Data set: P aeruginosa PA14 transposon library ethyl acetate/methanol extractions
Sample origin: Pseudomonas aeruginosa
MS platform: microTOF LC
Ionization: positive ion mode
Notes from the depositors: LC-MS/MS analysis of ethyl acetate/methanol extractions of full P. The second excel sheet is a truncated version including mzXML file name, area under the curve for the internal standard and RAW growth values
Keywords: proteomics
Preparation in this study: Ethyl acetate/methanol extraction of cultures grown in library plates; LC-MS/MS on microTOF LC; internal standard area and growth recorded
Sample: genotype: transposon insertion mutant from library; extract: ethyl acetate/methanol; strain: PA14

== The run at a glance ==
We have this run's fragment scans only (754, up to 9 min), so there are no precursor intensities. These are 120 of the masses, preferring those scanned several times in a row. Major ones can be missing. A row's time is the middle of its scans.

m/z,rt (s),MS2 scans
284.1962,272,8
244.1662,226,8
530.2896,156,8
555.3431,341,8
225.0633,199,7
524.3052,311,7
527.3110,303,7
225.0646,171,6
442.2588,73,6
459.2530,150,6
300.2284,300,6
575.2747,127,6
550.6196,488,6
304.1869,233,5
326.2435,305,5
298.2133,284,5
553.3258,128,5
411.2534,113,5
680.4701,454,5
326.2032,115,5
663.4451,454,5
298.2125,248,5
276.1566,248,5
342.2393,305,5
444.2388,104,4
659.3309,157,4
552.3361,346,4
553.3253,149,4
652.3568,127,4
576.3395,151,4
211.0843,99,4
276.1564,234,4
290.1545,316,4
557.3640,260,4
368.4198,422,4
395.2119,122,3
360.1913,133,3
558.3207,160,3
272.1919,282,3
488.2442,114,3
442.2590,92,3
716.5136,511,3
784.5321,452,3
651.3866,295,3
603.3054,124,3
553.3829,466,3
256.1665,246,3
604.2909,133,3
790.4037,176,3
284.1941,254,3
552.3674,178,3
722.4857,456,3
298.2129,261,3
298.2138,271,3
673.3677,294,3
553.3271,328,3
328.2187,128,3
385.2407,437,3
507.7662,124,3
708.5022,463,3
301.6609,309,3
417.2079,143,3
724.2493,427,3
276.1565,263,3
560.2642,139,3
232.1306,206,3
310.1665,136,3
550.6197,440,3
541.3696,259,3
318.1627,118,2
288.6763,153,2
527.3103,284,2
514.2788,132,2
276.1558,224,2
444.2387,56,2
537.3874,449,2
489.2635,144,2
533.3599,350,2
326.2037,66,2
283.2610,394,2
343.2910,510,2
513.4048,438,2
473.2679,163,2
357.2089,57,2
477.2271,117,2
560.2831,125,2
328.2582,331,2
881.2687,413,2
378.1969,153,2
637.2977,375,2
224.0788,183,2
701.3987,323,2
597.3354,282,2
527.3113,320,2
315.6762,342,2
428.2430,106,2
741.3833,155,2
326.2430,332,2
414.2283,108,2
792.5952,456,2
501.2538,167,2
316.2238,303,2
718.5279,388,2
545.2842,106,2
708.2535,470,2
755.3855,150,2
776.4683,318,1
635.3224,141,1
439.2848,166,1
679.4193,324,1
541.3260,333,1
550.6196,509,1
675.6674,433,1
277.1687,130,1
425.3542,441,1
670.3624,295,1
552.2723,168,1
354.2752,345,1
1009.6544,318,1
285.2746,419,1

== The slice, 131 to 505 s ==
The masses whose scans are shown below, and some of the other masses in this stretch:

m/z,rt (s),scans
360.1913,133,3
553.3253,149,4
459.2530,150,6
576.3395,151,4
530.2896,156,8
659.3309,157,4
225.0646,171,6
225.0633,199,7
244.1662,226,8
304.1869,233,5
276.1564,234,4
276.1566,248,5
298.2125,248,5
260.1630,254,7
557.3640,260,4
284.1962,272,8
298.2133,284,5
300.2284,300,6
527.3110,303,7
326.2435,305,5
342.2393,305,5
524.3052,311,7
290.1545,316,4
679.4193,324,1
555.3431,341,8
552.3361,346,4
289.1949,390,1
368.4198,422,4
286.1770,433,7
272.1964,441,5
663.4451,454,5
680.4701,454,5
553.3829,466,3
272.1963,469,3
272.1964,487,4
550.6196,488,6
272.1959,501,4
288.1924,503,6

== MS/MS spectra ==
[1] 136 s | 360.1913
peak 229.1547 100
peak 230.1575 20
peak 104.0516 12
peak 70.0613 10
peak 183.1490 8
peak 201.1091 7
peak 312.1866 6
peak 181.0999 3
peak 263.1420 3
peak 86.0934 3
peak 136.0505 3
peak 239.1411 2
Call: Ion C16H30N3O4S+, likely [M+H]+ of C16H29N3O4S; structure open. (p = 0.89).
Ranked candidates for C16H29N3O4S [M+H]+: Met-Pro-Ile, CCC(C)C(NC(=O)C1CCCN1C(=O)C(N)CCSC)C(=O)O, p=0.26; Met-Pro-Leu, CSCCC(N)C(=O)N1CCCC1C(=O)NC(CC(C)C)C(=O)O, p=0.21; something else, p=0.53
Peak assignments: 104.0516 C4H10NS+; 183.1490 C10H19N2O+; 229.1547 C11H21N2O3+

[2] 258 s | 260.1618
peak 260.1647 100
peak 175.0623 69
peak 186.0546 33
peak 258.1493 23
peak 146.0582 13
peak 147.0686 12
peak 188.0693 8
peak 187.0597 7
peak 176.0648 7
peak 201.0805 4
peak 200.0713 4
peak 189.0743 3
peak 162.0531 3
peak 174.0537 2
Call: Ion C16H22NO2+, likely [M+H]+ of C16H21NO2; structure open. (p = 0.79).
Ranked candidates for C16H21NO2 [M+H]+: 2-heptyl-3-hydroxy-4(1H)-Quinolone, CCCCCCCc1nc2ccccc2c(O)c1O, p=0.18; something else, p=0.82
Peak assignments: 146.0582 C9H8NO+; 162.0531 C9H8NO2+; 188.0693 C11H10NO2+; 260.1647 C16H22NO2+ precursor

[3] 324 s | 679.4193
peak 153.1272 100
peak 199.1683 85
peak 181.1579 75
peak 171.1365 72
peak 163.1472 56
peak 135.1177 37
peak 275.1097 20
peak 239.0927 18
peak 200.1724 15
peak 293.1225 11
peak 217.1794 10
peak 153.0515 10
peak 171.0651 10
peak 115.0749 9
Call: [M+H]+ of C34H62O13; a weak lead is CCCCCCCCCC(CC(=O)OC(CCCCCCC)CC(=O)O)OC1OC(C)C(O)C(O)C1OC1OC(C)C(O)C(O)C1O or something close to it. (p = 0.52). Likely class: Fatty Acyls.
Ranked candidates for C34H62O13 [M+H]+: CCCCCCCCCC(CC(=O)OC(CCCCCCC)CC(=O)O)OC1OC(C)C(O)C(O)C1OC1OC(C)C(O)C(O)C1O, p=0.18; CCCCCCCCCC(CC(=O)O)OC(=O)CC(CCCCCCC)OC1OC(C)C(O)C(O)C1OC1OC(C)C(O)C(O)C1O, p=0.14; something else, p=0.68
Peak assignments: 115.0749 C6H11O2+; 135.1177 C10H15+; 153.1272 C10H17O+; 163.1472 C12H19+; 171.0651 C8H11O4+; 171.1365 C10H19O2+; 181.1579 C12H21O+; 199.1683 C12H23O2+; 217.1794 C12H25O3+; 239.0927 C12H15O5+; 293.1225 C12H21O8+

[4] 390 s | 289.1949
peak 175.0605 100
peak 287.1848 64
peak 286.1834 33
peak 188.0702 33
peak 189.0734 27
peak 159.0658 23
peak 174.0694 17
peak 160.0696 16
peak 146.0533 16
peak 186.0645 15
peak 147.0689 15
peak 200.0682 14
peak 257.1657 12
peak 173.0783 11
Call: Best ion formula, uncertain: C17H25N2O2+. A better scan would help confirm this.

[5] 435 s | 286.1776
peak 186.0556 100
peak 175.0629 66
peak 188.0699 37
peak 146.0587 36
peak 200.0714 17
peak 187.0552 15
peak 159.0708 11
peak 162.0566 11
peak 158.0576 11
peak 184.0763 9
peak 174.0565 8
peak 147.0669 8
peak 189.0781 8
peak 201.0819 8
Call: Best ion formula, uncertain: C18H24NO2+. (p = 0.59).
Ranked candidates for C18H23NO2 [M+H]+: 1-hydroxy-2-(non-1-en-1-yl)quinolin-4-one, CCCCCCCC=Cc1cc(=O)c2ccccc2n1O, p=0.21; 3-(3-cyclohexylpropyl)-4-hydroxy-1H-quinolin-2-one, O=c1[nH]c2ccccc2c(O)c1CCCC1CCCCC1, p=0.03; something else, p=0.76
Peak assignments: 146.0587 C9H8NO+; 162.0566 C9H8NO2+; 174.0565 C10H8NO2+; 184.0763 C12H10NO+; 186.0556 C11H8NO2+; 188.0699 C11H10NO2+; 200.0714 C12H10NO2+

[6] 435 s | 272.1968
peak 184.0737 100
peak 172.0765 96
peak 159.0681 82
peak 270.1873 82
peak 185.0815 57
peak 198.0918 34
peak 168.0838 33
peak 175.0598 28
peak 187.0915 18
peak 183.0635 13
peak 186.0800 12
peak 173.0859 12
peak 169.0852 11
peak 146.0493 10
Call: Reads as magnesium adduct ion (MgC13H27N3Na+). A better scan would help confirm this. (p = 0.64)

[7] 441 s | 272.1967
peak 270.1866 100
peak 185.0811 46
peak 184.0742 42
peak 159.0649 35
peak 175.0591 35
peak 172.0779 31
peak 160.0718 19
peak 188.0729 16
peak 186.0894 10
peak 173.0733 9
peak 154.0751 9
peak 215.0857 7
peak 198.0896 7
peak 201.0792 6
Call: Reads as magnesium adduct ion (MgC13H27N3Na+). A better scan would help confirm this. (p = 0.59)

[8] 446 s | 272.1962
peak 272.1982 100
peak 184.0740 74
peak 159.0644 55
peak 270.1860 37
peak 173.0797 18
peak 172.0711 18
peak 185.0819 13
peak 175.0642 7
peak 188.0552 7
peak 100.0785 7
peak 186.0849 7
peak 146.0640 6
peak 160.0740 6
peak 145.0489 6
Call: Reads as magnesium adduct ion (MgC13H27N3Na+). A better scan would help confirm this. (p = 0.51)

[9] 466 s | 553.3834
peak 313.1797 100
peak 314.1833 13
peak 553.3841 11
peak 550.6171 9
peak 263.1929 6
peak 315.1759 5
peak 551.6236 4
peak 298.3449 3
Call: Ion C30H58NaO5S+, likely [M+Na]+ of C30H58O5S; structure open. (p = 0.70).
Ranked candidates for C30H58O5S [M+Na]+: Didodecyl 3,3'-sulphinylbispropionate, CCCCCCCCCCCCOC(=O)CC[S+]([O-])CCC(=O)OCCCCCCCCCCCC, p=0.37; something else, p=0.63

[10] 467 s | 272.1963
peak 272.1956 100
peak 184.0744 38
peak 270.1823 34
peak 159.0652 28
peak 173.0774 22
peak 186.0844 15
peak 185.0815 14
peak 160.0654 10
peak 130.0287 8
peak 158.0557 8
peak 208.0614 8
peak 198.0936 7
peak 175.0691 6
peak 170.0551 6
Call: Reads as magnesium adduct ion (MgC13H27N3Na+). A better scan would help confirm this. (p = 0.63)

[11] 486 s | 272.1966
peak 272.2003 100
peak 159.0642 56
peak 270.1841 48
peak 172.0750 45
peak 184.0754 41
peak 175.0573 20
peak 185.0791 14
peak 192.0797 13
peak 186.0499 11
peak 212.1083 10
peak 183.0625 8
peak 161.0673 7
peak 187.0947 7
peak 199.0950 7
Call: Reads as magnesium adduct ion (MgC13H27N3Na+). A better scan would help confirm this. (p = 0.59)

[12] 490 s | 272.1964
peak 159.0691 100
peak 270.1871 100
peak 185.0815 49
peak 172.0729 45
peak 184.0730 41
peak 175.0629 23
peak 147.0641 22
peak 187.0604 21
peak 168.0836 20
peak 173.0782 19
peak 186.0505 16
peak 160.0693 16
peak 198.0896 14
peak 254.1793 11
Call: Reads as magnesium adduct ion (MgC13H27N3Na+). A better scan would help confirm this. (p = 0.61)

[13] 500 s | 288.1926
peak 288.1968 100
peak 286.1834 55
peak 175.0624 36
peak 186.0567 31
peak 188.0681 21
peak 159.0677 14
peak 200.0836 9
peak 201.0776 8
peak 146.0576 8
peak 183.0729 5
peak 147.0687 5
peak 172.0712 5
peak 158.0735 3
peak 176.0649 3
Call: Best ion formula, uncertain: C18H26NO2+.

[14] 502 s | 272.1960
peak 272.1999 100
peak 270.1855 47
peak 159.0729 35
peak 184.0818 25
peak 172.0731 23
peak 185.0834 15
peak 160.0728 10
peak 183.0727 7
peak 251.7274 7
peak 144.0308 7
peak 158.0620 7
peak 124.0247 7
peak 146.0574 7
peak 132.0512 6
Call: Reads as magnesium adduct ion (MgC13H27N3Na+). A better scan would help confirm this. (p = 0.69)

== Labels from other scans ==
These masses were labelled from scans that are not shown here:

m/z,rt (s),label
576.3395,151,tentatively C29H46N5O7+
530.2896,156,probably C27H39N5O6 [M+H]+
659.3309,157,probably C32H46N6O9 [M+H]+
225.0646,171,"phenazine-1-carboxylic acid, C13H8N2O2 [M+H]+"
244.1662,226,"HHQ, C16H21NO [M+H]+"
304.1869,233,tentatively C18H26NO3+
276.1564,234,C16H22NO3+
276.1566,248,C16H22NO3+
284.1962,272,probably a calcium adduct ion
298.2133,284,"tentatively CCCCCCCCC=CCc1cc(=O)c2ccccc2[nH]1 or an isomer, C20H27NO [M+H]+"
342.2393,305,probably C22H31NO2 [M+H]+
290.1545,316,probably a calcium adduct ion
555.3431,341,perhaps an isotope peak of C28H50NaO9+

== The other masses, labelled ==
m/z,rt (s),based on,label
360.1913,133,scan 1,probably C16H29N3O4S [M+H]+
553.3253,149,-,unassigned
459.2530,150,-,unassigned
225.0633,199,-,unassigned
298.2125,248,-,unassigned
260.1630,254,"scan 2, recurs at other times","probably C16H21NO2 [M+H]+ (perhaps background, or a peak's tail)"
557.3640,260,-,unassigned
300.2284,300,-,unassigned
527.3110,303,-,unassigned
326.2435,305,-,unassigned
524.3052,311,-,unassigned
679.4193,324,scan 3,"tentatively CCCCCCCCCC(CC(=O)OC(CCCCCCC)CC(=O)O)OC1OC(C)C(O)C(O)C1OC1OC(C)C(O)C(O)C1O or an isomer, C34H62O13 [M+H]+"
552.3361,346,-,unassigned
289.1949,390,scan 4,tentatively C17H25N2O2+
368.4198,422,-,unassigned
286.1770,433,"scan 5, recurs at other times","tentatively C18H24NO2+ (perhaps background, or a peak's tail)"
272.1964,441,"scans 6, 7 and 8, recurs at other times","probably a magnesium adduct ion (perhaps background, or a peak's tail)"
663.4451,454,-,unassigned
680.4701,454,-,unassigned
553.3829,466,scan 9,probably C30H58O5S [M+Na]+
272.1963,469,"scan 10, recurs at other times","probably a magnesium adduct ion (perhaps background, or a peak's tail)"
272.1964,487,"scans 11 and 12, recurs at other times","probably a magnesium adduct ion (perhaps background, or a peak's tail)"
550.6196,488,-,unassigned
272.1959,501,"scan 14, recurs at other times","probably a magnesium adduct ion (perhaps background, or a peak's tail)"
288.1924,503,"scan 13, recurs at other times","tentatively C18H26NO2+ (perhaps background, or a peak's tail)"